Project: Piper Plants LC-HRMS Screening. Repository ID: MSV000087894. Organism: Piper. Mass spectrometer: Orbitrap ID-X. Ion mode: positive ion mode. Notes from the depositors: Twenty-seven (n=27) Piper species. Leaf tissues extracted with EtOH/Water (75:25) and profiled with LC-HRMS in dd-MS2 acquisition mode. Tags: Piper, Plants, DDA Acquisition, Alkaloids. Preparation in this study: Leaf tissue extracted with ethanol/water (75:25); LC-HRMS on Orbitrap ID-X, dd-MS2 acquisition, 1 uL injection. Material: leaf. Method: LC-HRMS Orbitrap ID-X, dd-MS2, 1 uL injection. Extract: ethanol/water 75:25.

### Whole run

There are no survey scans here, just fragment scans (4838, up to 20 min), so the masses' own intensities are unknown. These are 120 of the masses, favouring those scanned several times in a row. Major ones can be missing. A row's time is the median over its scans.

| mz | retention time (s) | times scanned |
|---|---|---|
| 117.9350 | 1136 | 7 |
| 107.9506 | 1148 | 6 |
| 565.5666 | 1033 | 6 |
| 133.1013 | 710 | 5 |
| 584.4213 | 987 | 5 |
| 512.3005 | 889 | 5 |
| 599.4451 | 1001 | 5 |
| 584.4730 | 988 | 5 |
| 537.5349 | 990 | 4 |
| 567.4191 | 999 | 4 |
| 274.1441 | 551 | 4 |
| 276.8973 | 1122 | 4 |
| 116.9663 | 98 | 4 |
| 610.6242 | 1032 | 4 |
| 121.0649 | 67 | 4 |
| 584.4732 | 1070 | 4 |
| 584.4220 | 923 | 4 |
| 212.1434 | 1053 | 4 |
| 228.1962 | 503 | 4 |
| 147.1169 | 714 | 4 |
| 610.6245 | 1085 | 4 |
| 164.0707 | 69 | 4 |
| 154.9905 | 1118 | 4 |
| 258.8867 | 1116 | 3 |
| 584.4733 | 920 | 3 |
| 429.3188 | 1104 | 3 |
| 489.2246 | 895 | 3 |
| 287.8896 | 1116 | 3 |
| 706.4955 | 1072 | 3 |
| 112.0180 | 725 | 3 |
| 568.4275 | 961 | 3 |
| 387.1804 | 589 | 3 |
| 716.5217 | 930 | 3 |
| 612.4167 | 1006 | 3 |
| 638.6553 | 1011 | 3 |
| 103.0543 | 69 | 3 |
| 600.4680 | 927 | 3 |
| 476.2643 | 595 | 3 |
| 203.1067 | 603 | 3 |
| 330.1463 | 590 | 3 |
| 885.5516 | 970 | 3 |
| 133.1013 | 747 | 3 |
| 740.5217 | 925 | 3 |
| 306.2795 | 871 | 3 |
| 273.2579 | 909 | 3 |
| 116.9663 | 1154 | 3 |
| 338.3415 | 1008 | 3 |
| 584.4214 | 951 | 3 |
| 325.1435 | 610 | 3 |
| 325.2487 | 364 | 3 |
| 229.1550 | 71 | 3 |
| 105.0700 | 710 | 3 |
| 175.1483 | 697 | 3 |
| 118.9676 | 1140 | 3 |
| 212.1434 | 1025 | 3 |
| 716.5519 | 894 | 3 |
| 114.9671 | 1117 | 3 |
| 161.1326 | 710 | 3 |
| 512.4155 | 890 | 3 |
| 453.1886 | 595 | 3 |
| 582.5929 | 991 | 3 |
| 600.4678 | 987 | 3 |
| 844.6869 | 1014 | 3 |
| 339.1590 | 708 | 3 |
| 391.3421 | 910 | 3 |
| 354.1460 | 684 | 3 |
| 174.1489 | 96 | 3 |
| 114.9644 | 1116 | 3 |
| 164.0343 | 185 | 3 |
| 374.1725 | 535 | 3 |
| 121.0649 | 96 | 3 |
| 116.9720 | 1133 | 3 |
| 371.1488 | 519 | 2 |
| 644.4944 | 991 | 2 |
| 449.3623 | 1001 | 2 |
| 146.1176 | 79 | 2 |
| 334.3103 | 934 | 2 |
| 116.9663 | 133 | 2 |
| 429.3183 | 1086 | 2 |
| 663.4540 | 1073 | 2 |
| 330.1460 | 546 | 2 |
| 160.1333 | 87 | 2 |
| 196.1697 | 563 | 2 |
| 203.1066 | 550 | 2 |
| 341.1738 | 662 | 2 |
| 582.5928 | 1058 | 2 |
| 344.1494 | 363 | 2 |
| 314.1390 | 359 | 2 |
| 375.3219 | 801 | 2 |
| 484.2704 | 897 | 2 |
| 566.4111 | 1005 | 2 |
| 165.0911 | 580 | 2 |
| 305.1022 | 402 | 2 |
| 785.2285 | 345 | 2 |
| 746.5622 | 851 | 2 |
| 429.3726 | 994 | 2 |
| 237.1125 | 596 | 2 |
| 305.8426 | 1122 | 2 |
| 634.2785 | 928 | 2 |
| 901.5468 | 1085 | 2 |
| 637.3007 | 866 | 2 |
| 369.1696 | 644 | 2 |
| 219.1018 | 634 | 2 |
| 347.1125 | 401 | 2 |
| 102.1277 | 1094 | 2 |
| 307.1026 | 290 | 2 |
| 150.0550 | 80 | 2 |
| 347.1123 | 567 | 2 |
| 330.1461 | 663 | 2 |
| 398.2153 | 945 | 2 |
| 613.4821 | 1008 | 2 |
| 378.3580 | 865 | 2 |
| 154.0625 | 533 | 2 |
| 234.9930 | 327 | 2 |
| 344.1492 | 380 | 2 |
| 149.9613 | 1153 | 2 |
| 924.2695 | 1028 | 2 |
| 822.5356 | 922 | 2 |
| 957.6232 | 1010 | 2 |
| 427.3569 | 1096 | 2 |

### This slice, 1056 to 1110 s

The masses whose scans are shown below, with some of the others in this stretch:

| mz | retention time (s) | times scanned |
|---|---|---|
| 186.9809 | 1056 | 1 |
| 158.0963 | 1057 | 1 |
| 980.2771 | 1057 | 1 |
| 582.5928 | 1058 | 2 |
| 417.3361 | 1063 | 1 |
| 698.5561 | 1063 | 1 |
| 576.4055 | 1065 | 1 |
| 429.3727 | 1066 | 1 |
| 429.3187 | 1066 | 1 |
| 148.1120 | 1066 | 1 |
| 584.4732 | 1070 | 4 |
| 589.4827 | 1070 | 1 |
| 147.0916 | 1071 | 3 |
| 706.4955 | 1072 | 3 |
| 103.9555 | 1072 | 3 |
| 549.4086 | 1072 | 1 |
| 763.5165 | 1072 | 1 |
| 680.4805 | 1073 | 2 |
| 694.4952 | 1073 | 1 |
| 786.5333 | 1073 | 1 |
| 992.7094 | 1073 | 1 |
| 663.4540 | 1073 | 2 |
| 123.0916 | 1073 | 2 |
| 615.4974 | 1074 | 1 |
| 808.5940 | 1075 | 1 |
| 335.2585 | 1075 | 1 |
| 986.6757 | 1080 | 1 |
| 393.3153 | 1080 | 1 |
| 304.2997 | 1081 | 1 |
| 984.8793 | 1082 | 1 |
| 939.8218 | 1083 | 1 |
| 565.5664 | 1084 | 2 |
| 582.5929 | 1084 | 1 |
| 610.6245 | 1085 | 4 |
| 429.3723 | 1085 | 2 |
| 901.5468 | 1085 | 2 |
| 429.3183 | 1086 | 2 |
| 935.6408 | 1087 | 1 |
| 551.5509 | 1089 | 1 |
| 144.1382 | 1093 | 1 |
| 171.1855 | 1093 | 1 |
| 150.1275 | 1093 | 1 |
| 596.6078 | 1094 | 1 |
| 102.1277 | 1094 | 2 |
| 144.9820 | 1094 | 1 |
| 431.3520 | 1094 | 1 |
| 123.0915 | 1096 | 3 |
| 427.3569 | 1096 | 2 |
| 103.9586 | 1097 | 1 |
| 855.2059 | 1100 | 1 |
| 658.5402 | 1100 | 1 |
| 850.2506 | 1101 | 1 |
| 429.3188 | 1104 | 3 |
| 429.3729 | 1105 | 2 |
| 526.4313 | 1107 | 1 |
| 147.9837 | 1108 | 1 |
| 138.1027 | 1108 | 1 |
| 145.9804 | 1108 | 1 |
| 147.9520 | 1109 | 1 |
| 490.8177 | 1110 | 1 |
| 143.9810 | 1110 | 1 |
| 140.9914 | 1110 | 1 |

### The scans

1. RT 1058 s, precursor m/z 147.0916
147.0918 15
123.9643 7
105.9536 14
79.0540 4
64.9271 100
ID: Ion formula probably C9H11N2+. The call may need more than this one scan. Some main peaks are unassigned, so the spectrum may be mixed.

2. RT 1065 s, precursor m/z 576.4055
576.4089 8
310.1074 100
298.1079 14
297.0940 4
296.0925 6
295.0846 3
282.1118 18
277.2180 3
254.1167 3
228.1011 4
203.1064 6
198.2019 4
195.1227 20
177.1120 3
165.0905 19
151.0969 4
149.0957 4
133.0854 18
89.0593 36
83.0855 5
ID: Small ions: 133.0854 C6H13O3+, 89.0593 C4H9O2+. Possible markers: 133.0854 (polyethylene glycol unit), 89.0593 (polyethylene glycol unit).

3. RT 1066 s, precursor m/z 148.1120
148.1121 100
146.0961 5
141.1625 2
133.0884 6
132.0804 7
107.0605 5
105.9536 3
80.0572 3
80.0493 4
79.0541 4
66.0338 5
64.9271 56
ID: Ion formula probably C10H14N+. The call may need more than this one scan.

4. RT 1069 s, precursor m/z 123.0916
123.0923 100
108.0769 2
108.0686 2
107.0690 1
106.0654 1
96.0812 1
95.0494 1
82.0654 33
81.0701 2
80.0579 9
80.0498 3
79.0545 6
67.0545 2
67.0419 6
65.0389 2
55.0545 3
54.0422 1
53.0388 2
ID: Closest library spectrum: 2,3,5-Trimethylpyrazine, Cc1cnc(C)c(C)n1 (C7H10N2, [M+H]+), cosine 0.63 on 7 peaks; too weak to name it. Tentative formulas, best first: C7H11N2+ 0.88. Top candidate: [M+H]+ of C7H10N2. Under C7H11N2+: assigned ions: 82.0654 C5H8N+, 81.0701 C6H9+, 80.0498 C5H6N+, 79.0545 C6H7+, 67.0545 C5H7+, 65.0389 C5H5+, 55.0545 C4H7+, 53.0388 C4H5+.

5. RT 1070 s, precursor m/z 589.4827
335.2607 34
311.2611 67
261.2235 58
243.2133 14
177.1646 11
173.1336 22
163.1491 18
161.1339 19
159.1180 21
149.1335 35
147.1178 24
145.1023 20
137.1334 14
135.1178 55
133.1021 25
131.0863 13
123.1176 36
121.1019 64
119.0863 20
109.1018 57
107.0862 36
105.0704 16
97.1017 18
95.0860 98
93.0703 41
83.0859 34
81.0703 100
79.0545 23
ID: Ion formula probably C37H65O5+. The call may need more than this one scan. (p = 0.65).
Fragment ions: 79.0545 = C6H7+; 81.0703 = C6H9+; 83.0859 = C6H11+; 93.0703 = C7H9+; 95.0860 = C7H11+; 97.1017 = C7H13+; 105.0704 = C8H9+; 107.0862 = C8H11+; 109.1018 = C8H13+; 119.0863 = C9H11+; 121.1019 = C9H13+; 131.0863 = C10H11+

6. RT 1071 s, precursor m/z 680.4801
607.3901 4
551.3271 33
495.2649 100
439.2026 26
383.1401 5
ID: [M+NH4]+ of C42H63O4P; a weak lead is Tris(2,4-di-tert-butylphenyl)phosphate, CC(C)(C)c1ccc(OP(=O)(Oc2ccc(C(C)(C)C)cc2C(C)(C)C)Oc2ccc(C(C)(C)C)cc2C(C)(C)C)c(C(C)(C)C)c1 or something close to it. (p = 0.61).
Fragment ions: 383.1401 = C22H24O4P+; 439.2026 = C26H32O4P+; 495.2649 = C30H40O4P+; 551.3271 = C34H48O4P+; 607.3901 = C38H56O4P+
Structure candidates for C42H63O4P [M+NH4]+, most likely first: Tris(2,4-di-tert-butylphenyl)phosphate, CC(C)(C)c1ccc(OP(=O)(Oc2ccc(C(C)(C)C)cc2C(C)(C)C)Oc2ccc(C(C)(C)C)cc2C(C)(C)C)c(C(C)(C)C)c1 0.46; tris(3,5-ditert-butylphenyl) phosphate, CC(C)(C)c1cc(OP(=O)(Oc2cc(C(C)(C)C)cc(C(C)(C)C)c2)Oc2cc(C(C)(C)C)cc(C(C)(C)C)c2)cc(C(C)(C)C)c1 0.03; none of these 0.51

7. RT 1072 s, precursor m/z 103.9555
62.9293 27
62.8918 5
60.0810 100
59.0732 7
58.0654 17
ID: No confident match or formula.

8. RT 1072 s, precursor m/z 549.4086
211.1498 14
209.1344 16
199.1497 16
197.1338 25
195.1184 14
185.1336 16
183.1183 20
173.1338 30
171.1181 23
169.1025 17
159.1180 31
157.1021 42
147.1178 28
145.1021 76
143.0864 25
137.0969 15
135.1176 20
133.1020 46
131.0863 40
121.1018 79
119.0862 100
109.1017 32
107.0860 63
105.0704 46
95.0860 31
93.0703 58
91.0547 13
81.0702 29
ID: Small ions: 95.0860 C7H11+, 93.0703 C7H9+, 91.0547 C7H7+, 81.0702 C6H9+.

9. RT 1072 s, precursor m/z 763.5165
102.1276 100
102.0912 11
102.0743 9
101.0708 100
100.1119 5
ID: Small ions: 102.1276 C6H16N+, 102.0912 C5H12NO+, 101.0708 C4H9N2O+, 100.1119 C6H14N+.

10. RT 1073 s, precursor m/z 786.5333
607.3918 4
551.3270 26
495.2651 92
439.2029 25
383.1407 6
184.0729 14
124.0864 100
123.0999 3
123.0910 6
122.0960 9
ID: Small ions: 124.0864 C6H10N3+, 123.0910 C7H11N2+, 122.0960 C8H12N+.

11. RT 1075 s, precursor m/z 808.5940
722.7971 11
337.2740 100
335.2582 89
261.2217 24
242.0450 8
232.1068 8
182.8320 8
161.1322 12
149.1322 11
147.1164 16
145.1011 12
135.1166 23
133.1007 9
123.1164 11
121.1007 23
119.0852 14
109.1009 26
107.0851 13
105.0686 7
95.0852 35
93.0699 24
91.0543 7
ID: Small ions: 161.1322 C12H17+, 149.1322 C11H17+, 147.1164 C11H15+, 145.1011 C11H13+, 135.1166 C10H15+, 133.1007 C10H13+, 123.1164 C9H15+, 121.1007 C9H13+, 119.0852 C9H11+, 109.1009 C8H13+, 107.0851 C8H11+, 95.0852 C7H11+, 93.0699 C7H9+, 91.0543 C7H7+.

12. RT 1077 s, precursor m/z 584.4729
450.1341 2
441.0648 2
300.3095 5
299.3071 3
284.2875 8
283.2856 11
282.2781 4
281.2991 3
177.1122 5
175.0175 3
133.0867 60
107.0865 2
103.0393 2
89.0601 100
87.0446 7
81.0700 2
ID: [M+NH4]+ of C30H62O9; a weak lead is CCCCCCCCCCCCCCOCCOCCOCCOCCOCCOCCOCCOCCO or something close to it. (p = 0.58). Likely class: Organooxygen compounds.
Fragment ions: 87.0446 = C4H7O2+; 89.0601 = C4H9O2+; 177.1122 = C8H17O4+; 282.2781 = C18H36NO+

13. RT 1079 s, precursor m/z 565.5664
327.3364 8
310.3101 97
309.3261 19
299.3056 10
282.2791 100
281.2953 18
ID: Likely N-[2-(hexadecanoylamino)ethyl]octadecanamide, CCCCCCCCCCCCCCCCCC(=O)NCCNC(=O)CCCCCCCCCCCCCCC or a close isomer (C36H72N2O2, [M+H]+). (p = 0.73). Likely class: Fatty Acyls.
Fragment ions: 281.2953 = C18H37N2+; 282.2791 = C18H36NO+; 299.3056 = C18H39N2O+; 309.3261 = C20H41N2+; 310.3101 = C20H40NO+; 327.3364 = C20H43N2O+

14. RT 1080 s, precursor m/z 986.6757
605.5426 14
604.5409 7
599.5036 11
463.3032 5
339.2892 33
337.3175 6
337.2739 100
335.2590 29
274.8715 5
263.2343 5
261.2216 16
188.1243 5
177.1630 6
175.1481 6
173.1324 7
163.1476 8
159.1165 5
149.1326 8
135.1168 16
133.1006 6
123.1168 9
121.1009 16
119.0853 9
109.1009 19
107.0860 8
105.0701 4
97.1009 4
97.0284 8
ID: Small ions: 173.1324 C13H17+, 163.1476 C12H19+, 149.1326 C11H17+, 135.1168 C10H15+, 133.1006 C10H13+, 123.1168 C9H15+, 121.1009 C9H13+, 119.0853 C9H11+, 109.1009 C8H13+, 97.0284 C5H5O2+.

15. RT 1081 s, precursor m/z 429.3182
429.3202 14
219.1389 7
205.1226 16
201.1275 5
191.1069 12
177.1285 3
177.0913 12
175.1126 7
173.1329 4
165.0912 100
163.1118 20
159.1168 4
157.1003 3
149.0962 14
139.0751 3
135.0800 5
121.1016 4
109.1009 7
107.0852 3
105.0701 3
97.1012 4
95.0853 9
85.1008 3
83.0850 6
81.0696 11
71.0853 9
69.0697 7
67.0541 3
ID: Small ions: 165.0912 C10H13O2+, 163.1118 C11H15O+, 149.0962 C10H13O+, 109.1009 C8H13+, 95.0853 C7H11+, 83.0850 C6H11+, 81.0696 C6H9+, 71.0853 C5H11+, 69.0697 C5H9+.

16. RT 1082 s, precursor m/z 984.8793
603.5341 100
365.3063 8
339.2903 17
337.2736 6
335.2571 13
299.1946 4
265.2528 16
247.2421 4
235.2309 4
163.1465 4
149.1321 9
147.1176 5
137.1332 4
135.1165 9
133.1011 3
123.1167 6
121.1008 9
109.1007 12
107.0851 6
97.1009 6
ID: Small ions: 149.1321 C11H17+, 135.1165 C10H15+, 123.1167 C9H15+, 121.1008 C9H13+, 109.1007 C8H13+, 107.0851 C8H11+, 97.1009 C7H13+.

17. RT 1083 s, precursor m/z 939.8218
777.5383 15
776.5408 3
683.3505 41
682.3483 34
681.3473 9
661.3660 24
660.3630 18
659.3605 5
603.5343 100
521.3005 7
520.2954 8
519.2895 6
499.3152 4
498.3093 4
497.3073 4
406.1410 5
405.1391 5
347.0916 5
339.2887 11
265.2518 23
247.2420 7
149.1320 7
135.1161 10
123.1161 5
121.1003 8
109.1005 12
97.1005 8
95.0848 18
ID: Ion formula probably C57H111O9+. This scan alone may not settle the call. Some main peaks are unassigned, so the spectrum may be mixed.

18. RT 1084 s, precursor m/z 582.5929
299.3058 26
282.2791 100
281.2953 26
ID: Appears at about the same time as scan 13, and together they fit one molecule, C36H72N2O2, as [M+H]+ there and [M+NH4]+ here. The ion is then C36H76N3O2+.
Fragment ions: 281.2953 = C18H37N2+; 282.2791 = C18H36NO+; 299.3058 = C18H39N2O+
Structure candidates for C36H72N2O2 [M+NH4]+, most likely first: N-[2-(hexadecanoylamino)ethyl]octadecanamide, CCCCCCCCCCCCCCCCCC(=O)NCCNC(=O)CCCCCCCCCCCCCCC 0.43; none of these 0.57

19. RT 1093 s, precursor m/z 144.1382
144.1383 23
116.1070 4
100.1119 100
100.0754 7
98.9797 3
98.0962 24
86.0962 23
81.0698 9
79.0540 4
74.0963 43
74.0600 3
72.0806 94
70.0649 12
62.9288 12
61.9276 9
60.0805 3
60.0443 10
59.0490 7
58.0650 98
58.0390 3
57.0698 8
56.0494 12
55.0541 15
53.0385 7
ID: Ion C8H18NO+, likely [M+H]+ of C8H17NO; structure open. (p = 0.89).
Fragment ions: 53.0385 = C4H5+; 55.0541 = C4H7+; 56.0494 = C3H6N+; 57.0698 = C4H9+; 58.0650 = C3H8N+; 59.0490 = C3H7O+; 60.0443 = C2H6NO+; 70.0649 = C4H8N+; 72.0806 = C4H10N+; 74.0963 = C4H12N+; 81.0698 = C6H9+; 86.0962 = C5H12N+; 98.0962 = C6H12N+; 100.0754 = C5H10NO+; 100.1119 = C6H14N+; 116.1070 = C6H14NO+; 144.1383 = precursor
Structure candidates for C8H17NO [M+H]+, most likely first: 3-(diethylamino)butan-2-one, CCN(CC)C(C)C(C)=O 0.26; none of these 0.74

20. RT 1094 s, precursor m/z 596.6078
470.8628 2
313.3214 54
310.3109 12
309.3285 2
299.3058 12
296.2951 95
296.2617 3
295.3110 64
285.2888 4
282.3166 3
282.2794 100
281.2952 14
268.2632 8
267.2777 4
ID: Tentative formulas, best first: C37H78N3O2+ 0.26.

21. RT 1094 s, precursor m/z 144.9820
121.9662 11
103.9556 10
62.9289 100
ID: Likely inorganic or metal-containing ion. (p = 0.80)

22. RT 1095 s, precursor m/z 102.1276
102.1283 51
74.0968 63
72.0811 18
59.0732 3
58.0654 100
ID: Likely Triethylamine, CCN(CC)CC (C6H15N, [M+H]+). (p = 0.81). Likely class: Organonitrogen compounds.
Fragment ions: 58.0654 = C3H8N+; 72.0811 = C4H10N+; 74.0968 = C4H12N+; 102.1283 = precursor
Structure candidates for C6H15N [M+H]+, most likely first: Triethylamine, CCN(CC)CC 0.81; none of these 0.19

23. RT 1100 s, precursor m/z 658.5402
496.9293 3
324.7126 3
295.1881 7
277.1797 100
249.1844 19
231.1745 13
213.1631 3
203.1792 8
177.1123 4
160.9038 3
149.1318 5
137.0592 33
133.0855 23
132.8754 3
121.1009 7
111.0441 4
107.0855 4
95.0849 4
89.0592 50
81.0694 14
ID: Ion formula probably C41H72NO5+. (p = 0.51).
Fragment ions: 81.0694 = C6H9+; 95.0849 = C7H11+; 111.0441 = C6H7O2+; 121.1009 = C9H13+; 137.0592 = C8H9O2+; 149.1318 = C11H17+; 203.1792 = C15H23+; 231.1745 = C16H23O+; 249.1844 = C16H25O2+; 277.1797 = C17H25O3+

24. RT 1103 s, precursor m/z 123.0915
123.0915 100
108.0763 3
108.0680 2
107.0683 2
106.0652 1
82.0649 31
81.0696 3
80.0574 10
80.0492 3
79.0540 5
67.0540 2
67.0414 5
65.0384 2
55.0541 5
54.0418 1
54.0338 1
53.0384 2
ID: Small ions: 82.0649 C5H8N+, 81.0696 C6H9+, 80.0492 C5H6N+, 79.0540 C6H7+, 67.0540 C5H7+, 65.0384 C5H5+, 55.0541 C4H7+, 53.0384 C4H5+.

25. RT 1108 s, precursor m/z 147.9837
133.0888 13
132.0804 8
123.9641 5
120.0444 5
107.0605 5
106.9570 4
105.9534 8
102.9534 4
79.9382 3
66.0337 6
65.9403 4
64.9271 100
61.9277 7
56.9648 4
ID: Likely inorganic or metal-containing ion. (p = 0.80)

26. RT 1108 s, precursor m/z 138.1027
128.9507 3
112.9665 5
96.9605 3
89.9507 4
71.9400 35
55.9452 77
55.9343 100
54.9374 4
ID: Ion C7H12N3+, likely [M+H]+ of C7H11N3; structure open. Some main peaks are unassigned, so the spectrum may be mixed.

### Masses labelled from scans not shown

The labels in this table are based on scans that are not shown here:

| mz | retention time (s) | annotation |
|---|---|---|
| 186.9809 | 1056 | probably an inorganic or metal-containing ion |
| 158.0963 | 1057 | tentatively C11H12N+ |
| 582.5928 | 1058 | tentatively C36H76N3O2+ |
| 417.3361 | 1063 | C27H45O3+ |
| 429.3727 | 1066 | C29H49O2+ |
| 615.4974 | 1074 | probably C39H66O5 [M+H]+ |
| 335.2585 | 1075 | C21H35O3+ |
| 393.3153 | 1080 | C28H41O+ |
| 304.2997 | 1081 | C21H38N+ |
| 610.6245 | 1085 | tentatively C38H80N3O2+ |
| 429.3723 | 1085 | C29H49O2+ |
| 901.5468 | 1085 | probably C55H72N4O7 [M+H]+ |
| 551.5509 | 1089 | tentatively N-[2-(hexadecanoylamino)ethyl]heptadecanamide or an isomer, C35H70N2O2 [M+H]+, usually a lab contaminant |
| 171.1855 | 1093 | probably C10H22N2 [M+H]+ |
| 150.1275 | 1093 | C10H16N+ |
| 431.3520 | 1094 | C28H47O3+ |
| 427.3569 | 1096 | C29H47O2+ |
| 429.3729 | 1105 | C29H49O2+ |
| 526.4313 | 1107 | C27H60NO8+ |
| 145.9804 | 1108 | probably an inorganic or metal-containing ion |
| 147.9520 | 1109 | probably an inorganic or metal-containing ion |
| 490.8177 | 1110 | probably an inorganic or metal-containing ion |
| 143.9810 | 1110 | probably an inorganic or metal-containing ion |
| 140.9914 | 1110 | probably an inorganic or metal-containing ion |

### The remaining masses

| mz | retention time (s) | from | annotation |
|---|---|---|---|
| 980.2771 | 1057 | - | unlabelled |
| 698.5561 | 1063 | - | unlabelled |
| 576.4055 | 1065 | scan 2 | unlabelled |
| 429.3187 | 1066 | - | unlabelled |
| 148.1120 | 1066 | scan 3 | tentatively C10H14N+ |
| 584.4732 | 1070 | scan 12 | tentatively CCCCCCCCCCCCCCOCCOCCOCCOCCOCCOCCOCCOCCO or an isomer, C30H62O9 [M+NH4]+, usually a lab contaminant |
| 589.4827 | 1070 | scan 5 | tentatively C37H65O5+ |
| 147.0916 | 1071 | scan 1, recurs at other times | tentatively C9H11N2+ (the spectrum may be mixed) (perhaps background, or a peak's tail) |
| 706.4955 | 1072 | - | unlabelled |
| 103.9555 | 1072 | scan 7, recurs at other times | unlabelled (perhaps background, or a peak's tail) |
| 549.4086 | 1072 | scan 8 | unlabelled |
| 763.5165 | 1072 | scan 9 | unlabelled |
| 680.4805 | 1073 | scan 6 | tentatively Tris(2,4-di-tert-butylphenyl)phosphate or an isomer, C42H63O4P [M+NH4]+, usually a lab contaminant |
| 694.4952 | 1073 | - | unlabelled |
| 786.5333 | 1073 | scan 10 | unlabelled |
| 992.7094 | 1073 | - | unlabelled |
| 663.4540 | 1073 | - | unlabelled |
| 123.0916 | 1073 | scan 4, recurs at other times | unlabelled (perhaps background, or a peak's tail) |
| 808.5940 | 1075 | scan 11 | unlabelled |
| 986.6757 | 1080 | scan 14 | unlabelled |
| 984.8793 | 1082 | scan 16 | unlabelled |
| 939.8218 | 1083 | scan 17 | tentatively C57H111O9+ (the spectrum may be mixed) |
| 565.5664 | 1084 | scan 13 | likely N-[2-(hexadecanoylamino)ethyl]octadecanamide or an isomer, C36H72N2O2 [M+H]+, usually a lab contaminant |
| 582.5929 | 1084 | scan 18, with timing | probably [M+NH4]+ of the molecule that gives 565.5664 (likely N-[2-(hexadecanoylamino)ethyl]octadecanamide or an isomer), usually a lab contaminant |
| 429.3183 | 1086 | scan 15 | unlabelled |
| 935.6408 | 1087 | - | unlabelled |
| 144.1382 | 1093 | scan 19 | probably C8H17NO [M+H]+ |
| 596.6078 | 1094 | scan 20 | unlabelled |
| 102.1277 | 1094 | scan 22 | likely Triethylamine, C6H15N [M+H]+, usually a lab contaminant |
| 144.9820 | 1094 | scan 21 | probably an inorganic or metal-containing ion |
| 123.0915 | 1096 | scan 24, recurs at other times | unlabelled (perhaps background, or a peak's tail) |
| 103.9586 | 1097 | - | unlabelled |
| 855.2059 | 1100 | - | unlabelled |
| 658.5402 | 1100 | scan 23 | tentatively C41H72NO5+ |
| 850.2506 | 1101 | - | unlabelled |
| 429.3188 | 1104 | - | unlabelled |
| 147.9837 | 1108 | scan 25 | probably an inorganic or metal-containing ion |
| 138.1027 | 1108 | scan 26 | probably C7H11N3 [M+H]+ (the spectrum may be mixed) |

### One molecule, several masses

- At 1084 s, 2 masses probably come from one molecule, likely N-[2-(hexadecanoylamino)ethyl]octadecanamide or an isomer (C36H72N2O2), usually a lab contaminant: 565.5664 [M+H]+ and 582.5929 [M+NH4]+.